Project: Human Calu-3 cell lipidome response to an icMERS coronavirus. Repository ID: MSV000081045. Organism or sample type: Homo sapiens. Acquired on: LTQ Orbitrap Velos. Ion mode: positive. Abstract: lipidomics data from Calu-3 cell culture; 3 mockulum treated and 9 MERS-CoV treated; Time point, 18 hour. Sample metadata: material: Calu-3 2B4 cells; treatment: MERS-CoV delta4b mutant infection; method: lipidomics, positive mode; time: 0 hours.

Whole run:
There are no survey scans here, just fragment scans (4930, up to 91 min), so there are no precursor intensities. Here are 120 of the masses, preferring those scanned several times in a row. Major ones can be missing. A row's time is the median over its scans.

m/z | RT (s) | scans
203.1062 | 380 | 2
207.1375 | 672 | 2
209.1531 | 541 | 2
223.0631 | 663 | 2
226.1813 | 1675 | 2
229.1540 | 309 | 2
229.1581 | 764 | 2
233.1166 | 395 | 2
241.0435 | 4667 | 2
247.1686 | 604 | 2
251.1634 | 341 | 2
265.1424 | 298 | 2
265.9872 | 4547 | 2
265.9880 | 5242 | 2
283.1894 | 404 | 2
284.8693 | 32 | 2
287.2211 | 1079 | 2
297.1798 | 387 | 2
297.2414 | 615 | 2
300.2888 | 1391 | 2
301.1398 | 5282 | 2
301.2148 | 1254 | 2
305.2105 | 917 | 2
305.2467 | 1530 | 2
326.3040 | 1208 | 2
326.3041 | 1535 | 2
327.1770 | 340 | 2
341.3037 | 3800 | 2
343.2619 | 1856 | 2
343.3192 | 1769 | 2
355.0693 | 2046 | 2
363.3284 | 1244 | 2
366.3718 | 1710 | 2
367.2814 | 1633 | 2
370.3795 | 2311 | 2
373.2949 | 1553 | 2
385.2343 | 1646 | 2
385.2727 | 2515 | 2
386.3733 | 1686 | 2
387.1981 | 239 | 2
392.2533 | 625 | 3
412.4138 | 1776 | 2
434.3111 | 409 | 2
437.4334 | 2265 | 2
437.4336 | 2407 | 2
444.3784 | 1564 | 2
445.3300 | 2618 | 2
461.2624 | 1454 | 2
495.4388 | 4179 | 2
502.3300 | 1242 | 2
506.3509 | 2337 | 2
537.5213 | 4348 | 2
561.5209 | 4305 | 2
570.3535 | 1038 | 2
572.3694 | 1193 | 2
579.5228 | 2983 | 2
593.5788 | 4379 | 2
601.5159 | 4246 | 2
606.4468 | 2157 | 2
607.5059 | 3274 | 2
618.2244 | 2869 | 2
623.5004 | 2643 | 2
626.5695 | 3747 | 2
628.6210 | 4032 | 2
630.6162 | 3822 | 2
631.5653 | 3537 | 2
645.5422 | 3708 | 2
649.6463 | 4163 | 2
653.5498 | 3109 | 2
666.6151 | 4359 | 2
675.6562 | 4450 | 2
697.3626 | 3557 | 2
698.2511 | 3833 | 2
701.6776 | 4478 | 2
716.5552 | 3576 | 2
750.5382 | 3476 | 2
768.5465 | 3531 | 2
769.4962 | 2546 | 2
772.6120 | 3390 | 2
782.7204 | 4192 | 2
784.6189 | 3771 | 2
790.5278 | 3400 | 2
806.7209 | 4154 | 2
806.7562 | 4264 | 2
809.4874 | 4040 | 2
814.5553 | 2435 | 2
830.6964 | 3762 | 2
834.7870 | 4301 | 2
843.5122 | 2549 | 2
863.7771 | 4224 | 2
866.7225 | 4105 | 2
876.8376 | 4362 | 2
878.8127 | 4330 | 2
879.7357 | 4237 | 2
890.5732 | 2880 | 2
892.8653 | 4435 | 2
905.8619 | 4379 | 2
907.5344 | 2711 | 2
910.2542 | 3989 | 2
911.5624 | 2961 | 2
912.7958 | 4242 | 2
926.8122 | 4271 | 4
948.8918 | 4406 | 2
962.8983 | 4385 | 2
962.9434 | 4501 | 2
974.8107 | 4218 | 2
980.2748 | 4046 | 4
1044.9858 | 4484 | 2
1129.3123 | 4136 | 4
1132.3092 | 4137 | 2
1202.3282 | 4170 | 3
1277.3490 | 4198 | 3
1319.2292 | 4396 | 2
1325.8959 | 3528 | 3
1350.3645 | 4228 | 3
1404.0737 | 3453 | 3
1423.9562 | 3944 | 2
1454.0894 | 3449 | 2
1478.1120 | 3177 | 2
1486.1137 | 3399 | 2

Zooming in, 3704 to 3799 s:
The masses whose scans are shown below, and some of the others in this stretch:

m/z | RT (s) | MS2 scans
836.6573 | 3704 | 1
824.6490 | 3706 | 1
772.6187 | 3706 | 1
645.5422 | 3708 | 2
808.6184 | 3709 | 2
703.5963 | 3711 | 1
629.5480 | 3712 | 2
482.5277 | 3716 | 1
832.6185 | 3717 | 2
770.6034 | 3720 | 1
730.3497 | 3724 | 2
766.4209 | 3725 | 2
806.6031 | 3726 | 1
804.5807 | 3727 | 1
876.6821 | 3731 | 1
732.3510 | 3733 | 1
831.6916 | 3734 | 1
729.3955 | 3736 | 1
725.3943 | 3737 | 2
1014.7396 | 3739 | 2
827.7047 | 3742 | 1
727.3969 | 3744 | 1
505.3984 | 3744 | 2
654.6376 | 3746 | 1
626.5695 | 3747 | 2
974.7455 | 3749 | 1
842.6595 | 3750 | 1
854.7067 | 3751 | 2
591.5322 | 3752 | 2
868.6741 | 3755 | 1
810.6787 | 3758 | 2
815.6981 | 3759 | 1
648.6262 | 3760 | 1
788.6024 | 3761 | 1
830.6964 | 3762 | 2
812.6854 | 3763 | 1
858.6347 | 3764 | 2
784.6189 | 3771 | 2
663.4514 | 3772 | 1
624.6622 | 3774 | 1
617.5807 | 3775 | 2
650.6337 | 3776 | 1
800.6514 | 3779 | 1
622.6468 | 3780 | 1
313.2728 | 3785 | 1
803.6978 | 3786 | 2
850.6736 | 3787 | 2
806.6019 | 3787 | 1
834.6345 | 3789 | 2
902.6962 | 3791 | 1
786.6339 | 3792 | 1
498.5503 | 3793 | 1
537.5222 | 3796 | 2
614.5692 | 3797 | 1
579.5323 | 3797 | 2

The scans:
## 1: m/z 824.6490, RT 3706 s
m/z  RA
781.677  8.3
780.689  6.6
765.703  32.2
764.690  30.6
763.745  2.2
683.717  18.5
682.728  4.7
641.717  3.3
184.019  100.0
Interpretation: Tentative composition C48H91NO7P+. A better scan would help confirm this. Some main peaks are unassigned, so the spectrum may be mixed.

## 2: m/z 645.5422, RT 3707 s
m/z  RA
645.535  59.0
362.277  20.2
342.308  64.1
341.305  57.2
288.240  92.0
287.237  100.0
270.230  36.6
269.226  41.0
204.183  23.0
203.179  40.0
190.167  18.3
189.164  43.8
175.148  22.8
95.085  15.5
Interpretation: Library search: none. No formula scored well. Fragments with one fitting formula: 95.085 C7H11+.

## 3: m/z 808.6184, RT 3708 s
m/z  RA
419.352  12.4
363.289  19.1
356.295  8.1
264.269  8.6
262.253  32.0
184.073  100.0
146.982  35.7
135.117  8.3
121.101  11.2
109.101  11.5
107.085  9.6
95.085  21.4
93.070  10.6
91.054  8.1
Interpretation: Likely formula C47H86NO7P ([M+H]+, ion C47H87NO7P+). (p = 0.81). Class: Glycerophospholipids.
Fragment ions: 419.352 C27H47O3+; 363.289 C23H39O3+; 356.295 C24H38NO+; 264.269 C18H34N+; 262.253 C18H32N+; 184.073 C5H15NO4P+; 135.117 C10H15+; 121.101 C9H13+; 109.101 C8H13+; 107.085 C8H11+; 95.085 C7H11+; 93.070 C7H9+; 91.054 C7H7+

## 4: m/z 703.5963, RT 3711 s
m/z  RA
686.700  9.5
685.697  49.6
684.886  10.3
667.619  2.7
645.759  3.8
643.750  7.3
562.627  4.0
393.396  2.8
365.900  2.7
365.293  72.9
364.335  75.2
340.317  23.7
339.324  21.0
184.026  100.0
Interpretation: Tentative composition C43H79N2O5+. This ion alone may not settle the call.

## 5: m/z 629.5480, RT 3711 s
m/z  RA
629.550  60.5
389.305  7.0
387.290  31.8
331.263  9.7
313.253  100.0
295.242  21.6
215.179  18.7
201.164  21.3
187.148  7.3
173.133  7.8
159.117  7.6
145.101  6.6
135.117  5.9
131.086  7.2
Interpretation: The ion is C41H73O4+. (p = 1.00).
Fragment ions: 629.550 C41H73O4+ (precursor); 389.305 C25H41O3+; 387.290 C25H39O3+; 331.263 C22H35O2+; 313.253 C22H33O+; 295.242 C22H31+; 215.179 C16H23+; 201.164 C15H21+; 187.148 C14H19+; 173.133 C13H17+; 159.117 C12H15+; 145.101 C11H13+; 135.117 C10H15+; 131.086 C10H11+

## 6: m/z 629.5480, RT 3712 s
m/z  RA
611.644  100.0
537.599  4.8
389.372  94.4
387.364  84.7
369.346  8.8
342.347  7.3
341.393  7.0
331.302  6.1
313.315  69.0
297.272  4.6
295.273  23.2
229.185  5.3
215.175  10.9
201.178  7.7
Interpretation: Tentative composition C41H73O4+. A better scan would help confirm this. Some main peaks are unassigned, so the spectrum may be mixed.

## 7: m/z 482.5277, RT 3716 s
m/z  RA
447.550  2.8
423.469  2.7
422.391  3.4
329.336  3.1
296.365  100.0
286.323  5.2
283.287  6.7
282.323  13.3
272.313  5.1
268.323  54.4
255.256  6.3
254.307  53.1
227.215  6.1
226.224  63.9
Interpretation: The ion is C32H68NO+. A better scan would help confirm this. Some main peaks are unassigned, so the spectrum may be mixed.

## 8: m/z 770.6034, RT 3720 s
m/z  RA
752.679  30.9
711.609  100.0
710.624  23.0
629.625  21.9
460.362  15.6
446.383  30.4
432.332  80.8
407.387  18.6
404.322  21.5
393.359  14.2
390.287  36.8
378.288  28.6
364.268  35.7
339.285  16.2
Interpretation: Tentative composition C44H85NO7P+.

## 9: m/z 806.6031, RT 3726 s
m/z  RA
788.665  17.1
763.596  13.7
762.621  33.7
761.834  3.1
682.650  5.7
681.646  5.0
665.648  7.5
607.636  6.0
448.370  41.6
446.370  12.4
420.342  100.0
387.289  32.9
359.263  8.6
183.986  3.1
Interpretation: Tentative composition C47H85NO7P+. A better scan would help confirm this.

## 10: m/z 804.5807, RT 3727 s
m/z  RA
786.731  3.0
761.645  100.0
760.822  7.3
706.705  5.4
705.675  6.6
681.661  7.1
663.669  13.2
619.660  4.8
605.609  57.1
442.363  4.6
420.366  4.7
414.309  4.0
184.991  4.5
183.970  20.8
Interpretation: Tentative composition C45H84NNaO7P+. A better scan would help confirm this. Some main peaks are unassigned, so the spectrum may be mixed.

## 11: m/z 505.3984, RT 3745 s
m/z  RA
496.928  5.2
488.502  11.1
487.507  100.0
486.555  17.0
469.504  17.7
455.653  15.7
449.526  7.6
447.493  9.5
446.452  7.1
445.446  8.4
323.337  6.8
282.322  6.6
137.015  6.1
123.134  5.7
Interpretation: Tentative composition C30H53N2O4+. A better scan would help confirm this.

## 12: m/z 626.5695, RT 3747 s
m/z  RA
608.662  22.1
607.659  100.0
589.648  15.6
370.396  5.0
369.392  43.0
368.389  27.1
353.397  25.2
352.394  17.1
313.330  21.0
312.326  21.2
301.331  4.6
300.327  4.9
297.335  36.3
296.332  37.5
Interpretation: Tentative composition C38H76NO5+. A better scan would help confirm this.

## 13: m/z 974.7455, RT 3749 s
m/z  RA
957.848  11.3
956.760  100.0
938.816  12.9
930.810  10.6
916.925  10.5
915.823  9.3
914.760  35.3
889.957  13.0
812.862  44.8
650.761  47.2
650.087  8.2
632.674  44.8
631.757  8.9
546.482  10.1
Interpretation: Tentative composition C54H104NO13+. A better scan would help confirm this.

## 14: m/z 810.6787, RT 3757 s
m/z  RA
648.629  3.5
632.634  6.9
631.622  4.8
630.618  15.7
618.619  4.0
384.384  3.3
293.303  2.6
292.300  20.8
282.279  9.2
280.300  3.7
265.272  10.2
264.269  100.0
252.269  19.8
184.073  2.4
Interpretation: Level 3: HexCer 18:1;O2/24:1 | C48H91NO8 | [M+H]+.
Fragment ions: 632.634 C42H82NO2+; 630.618 C42H80NO2+; 618.619 C41H80NO2+; 292.300 C20H38N+; 282.279 C18H36NO+; 264.269 C18H34N+; 252.269 C17H34N+

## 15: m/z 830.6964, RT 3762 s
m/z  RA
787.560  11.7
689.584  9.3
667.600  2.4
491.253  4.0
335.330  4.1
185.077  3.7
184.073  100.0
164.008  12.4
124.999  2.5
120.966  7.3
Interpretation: [M+H]+ of PC O-40:1, C48H96NO7P (rule-based lipid annotation).
Fragment ions: 689.584 C40H82O6P+; 335.330 C23H43O+; 184.073 C5H15NO4P+

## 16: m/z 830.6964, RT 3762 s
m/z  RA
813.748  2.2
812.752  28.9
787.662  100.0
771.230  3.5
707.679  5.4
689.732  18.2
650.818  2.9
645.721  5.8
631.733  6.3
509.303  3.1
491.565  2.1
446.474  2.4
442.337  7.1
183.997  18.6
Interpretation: Tentative composition C48H97NO7P+. A better scan would help confirm this.

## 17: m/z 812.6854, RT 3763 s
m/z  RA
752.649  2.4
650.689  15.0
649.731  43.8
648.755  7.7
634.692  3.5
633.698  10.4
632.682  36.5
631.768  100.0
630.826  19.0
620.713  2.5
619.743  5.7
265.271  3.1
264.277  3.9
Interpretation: Tentative composition C48H95NO6P+. This ion alone may not settle the call. Some main peaks are unassigned, so the spectrum may be mixed.

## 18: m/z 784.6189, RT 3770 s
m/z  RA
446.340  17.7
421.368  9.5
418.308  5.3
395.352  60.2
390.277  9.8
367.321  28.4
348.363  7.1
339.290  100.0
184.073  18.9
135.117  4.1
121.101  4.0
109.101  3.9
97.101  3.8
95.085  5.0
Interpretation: Lipid PE O-40:3 (C45H86NO7P, [M+H]+); chains and positions are not fixed. (p = 0.99).
Fragment ions: 446.340 C24H49NO4P+; 421.368 C27H49O3+; 395.352 C25H47O3+; 367.321 C23H43O3+; 348.363 C24H46N+; 339.290 C21H39O3+; 184.073 C5H15NO4P+; 135.117 C10H15+; 121.101 C9H13+; 95.085 C7H11+

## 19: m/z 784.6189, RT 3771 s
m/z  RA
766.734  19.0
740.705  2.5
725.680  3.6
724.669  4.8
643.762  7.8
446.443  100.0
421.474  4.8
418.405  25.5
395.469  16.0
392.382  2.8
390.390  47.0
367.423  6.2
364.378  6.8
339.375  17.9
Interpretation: The ion is C45H87NO7P+. A better scan would help confirm this.

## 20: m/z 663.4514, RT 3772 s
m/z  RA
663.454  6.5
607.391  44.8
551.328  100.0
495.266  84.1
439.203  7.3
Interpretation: [M+H]+ of C42H63O4P; probably Tris(2,4-di-tert-butylphenyl)phosphate, CC(C)(C)c1ccc(OP(=O)(Oc2ccc(C(C)(C)C)cc2C(C)(C)C)Oc2ccc(C(C)(C)C)cc2C(C)(C)C)c(C(C)(C)C)c1 or a near isomer. (p = 0.75).
Possible structures for C42H63O4P [M+H]+ (probability): 0.40 Tris(2,4-di-tert-butylphenyl)phosphate, CC(C)(C)c1ccc(OP(=O)(Oc2ccc(C(C)(C)C)cc2C(C)(C)C)Oc2ccc(C(C)(C)C)cc2C(C)(C)C)c(C(C)(C)C)c1; 0.04 tris(3,5-ditert-butylphenyl) phosphate, CC(C)(C)c1cc(OP(=O)(Oc2cc(C(C)(C)C)cc(C(C)(C)C)c2)Oc2cc(C(C)(C)C)cc(C(C)(C)C)c2)cc(C(C)(C)C)c1; 0.56 none of these
Fragment ions: 663.454 C42H64O4P+ (precursor); 607.391 C38H56O4P+ (loss of C4H8); 551.328 C34H48O4P+; 495.266 C30H40O4P+; 439.203 C26H32O4P+

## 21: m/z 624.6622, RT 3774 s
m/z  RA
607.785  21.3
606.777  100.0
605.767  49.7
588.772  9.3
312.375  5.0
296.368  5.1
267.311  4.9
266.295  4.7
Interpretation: Likely inorganic or metal-containing ion. (p = 0.80)

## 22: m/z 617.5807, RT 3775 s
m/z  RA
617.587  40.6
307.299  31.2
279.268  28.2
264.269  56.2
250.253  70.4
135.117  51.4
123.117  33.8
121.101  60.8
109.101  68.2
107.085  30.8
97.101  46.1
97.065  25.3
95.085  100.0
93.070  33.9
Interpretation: Level 4: C36H77N2O5+.
Fragment ions: 617.587 C36H77N2O5+ (precursor); 307.299 C21H39O+; 279.268 C19H35O+; 264.269 C18H34N+; 250.253 C17H32N+; 135.117 C10H15+; 123.117 C9H15+; 121.101 C9H13+; 109.101 C8H13+; 107.085 C8H11+; 97.101 C7H13+; 97.065 C6H9O+; 95.085 C7H11+; 93.070 C7H9+

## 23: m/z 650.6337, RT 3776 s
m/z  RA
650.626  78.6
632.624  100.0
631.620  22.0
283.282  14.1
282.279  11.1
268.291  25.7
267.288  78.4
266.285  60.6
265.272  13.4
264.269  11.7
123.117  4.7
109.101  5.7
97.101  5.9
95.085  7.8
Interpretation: Tentative composition C42H82NO3+. What was isolated is the M+2 isotope of that ion.

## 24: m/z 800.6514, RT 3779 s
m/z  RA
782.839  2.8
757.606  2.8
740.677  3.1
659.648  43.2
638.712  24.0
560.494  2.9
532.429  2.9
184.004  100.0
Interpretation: Tentative composition C46H91NO7P+. A better scan would help confirm this.

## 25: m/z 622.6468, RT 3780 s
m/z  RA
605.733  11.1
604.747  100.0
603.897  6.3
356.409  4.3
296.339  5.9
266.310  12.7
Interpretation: The ion is C41H84NO2+. A better scan would help confirm this.

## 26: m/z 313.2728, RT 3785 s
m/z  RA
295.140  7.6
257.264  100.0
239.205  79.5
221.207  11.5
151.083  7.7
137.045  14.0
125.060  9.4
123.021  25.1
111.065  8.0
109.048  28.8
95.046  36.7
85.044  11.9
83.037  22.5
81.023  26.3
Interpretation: Tentative composition C19H37O3+. A better scan would help confirm this. Some main peaks are unassigned, so the spectrum may be mixed.

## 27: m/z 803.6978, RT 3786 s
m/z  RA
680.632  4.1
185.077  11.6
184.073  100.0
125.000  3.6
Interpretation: sphingomyelin; SM 41:0;O2; C46H95N2O6P; [M+H]+. Only the total of carbons and double bonds is known.
Fragment ions: 184.073 C5H15NO4P+

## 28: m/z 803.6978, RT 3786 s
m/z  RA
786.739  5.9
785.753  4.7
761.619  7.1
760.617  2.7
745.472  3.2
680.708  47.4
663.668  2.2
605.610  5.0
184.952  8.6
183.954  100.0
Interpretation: The ion is C46H96N2O6P+. A better scan would help confirm this.

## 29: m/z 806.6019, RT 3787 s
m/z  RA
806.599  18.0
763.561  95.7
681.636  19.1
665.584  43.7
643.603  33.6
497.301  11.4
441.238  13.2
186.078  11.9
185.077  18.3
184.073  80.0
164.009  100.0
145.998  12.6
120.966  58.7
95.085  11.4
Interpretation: Tentative composition C45H86NNaO7P+. (p = 0.65). Class: Glycerophospholipids.
Fragment ions: 806.599 C45H86NNaO7P+ (precursor); 763.561 C43H81NaO7P+ (loss of C2H5N); 643.603 C43H79O3+; 164.009 C2H8NNaO4P+; 145.998 C2H6NNaO3P+; 95.085 C7H11+

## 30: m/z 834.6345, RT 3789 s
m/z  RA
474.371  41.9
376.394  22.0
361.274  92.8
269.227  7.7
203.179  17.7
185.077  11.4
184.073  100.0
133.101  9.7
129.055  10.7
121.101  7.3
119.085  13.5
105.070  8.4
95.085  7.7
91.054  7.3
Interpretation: The ion is C49H89NO7P+. (p = 0.93). Class: Glycerophospholipids.
Fragment ions: 474.371 C26H53NO4P+; 376.394 C26H50N+; 361.274 C23H37O3+; 269.227 C20H29+; 203.179 C15H23+; 184.073 C5H15NO4P+; 133.101 C10H13+; 129.055 C6H9O3+; 121.101 C9H13+; 119.085 C9H11+; 105.070 C8H9+; 95.085 C7H11+; 91.054 C7H7+

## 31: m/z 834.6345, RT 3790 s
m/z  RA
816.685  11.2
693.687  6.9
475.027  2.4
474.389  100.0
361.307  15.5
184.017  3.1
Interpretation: The ion is C49H89NO7P+. A better scan would help confirm this.

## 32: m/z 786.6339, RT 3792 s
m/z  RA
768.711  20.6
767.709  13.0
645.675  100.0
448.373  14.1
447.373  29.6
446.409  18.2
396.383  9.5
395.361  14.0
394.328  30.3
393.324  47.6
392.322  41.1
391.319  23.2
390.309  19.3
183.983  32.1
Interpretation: Tentative composition C45H89NO7P+.

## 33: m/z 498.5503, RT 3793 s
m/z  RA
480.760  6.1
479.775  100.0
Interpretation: Likely inorganic or metal-containing ion. (p = 0.80)

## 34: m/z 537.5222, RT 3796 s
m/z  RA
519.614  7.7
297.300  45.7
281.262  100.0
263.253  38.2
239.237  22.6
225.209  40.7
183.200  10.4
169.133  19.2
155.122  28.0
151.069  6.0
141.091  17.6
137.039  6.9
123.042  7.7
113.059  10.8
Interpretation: Tentative composition C35H69O3+. This ion alone may not settle the call. Some main peaks are unassigned, so the spectrum may be mixed.

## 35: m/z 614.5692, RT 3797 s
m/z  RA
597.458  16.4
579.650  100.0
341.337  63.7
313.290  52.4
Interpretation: The ion is C37H76NO5+. A better scan would help confirm this. Some main peaks are unassigned, so the spectrum may be mixed.

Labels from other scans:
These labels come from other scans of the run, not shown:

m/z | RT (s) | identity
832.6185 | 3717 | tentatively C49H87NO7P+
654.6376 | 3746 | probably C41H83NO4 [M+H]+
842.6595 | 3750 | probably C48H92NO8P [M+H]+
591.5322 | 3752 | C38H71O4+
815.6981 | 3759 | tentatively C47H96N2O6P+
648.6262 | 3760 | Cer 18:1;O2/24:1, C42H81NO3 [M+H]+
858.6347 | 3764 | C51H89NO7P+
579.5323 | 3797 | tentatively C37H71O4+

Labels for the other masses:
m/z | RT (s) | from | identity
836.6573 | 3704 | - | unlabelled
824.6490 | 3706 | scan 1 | tentatively C48H91NO7P+ (the spectrum may be mixed)
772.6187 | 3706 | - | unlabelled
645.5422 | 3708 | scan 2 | unlabelled
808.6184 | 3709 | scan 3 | probably C47H86NO7P [M+H]+
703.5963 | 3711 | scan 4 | tentatively C43H79N2O5+
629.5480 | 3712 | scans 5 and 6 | C41H73O4+
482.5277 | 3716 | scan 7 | probably C32H68NO+ (the spectrum may be mixed)
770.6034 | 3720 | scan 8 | tentatively C44H85NO7P+
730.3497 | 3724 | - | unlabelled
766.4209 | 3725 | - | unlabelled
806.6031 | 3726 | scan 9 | tentatively C47H85NO7P+
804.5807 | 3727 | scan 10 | tentatively C45H84NNaO7P+ (the spectrum may be mixed)
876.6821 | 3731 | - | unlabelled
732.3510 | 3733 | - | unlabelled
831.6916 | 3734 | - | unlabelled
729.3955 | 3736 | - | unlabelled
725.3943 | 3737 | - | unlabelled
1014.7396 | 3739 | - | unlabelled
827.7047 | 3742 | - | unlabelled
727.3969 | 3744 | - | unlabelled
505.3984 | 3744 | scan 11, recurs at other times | tentatively C30H53N2O4+ (perhaps background, or a peak's tail)
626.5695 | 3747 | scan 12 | tentatively C38H76NO5+
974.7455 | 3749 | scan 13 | tentatively C54H104NO13+
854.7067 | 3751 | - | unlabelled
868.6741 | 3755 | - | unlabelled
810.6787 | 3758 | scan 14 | HexCer 18:1;O2/24:1, C48H91NO8 [M+H]+
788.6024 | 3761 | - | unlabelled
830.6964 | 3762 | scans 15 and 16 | PC O-40:1, C48H96NO7P [M+H]+
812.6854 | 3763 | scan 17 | tentatively C48H95NO6P+ (the spectrum may be mixed)
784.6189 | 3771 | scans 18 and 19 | PE O-40:3, C45H86NO7P [M+H]+
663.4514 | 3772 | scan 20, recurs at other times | likely Tris(2,4-di-tert-butylphenyl)phosphate or an isomer, C42H63O4P [M+H]+, usually a lab contaminant (perhaps background, or a peak's tail)
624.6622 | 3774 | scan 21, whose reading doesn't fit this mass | unlabelled
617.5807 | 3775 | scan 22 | C36H77N2O5+
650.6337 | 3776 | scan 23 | perhaps an isotope peak of C42H82NO3+
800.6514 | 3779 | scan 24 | tentatively C46H91NO7P+
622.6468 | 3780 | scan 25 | probably C41H84NO2+
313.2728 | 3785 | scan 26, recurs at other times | tentatively C19H37O3+ (the spectrum may be mixed) (perhaps background, or a peak's tail)
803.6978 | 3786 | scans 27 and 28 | SM 41:0;O2, C46H95N2O6P [M+H]+
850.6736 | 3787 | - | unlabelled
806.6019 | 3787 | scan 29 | tentatively C45H86NNaO7P+
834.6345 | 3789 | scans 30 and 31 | C49H89NO7P+
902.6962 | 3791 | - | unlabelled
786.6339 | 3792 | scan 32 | tentatively C45H89NO7P+
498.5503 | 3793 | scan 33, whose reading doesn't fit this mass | unlabelled
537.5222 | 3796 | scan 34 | tentatively C35H69O3+ (the spectrum may be mixed)
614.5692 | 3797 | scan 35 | probably C37H76NO5+ (the spectrum may be mixed)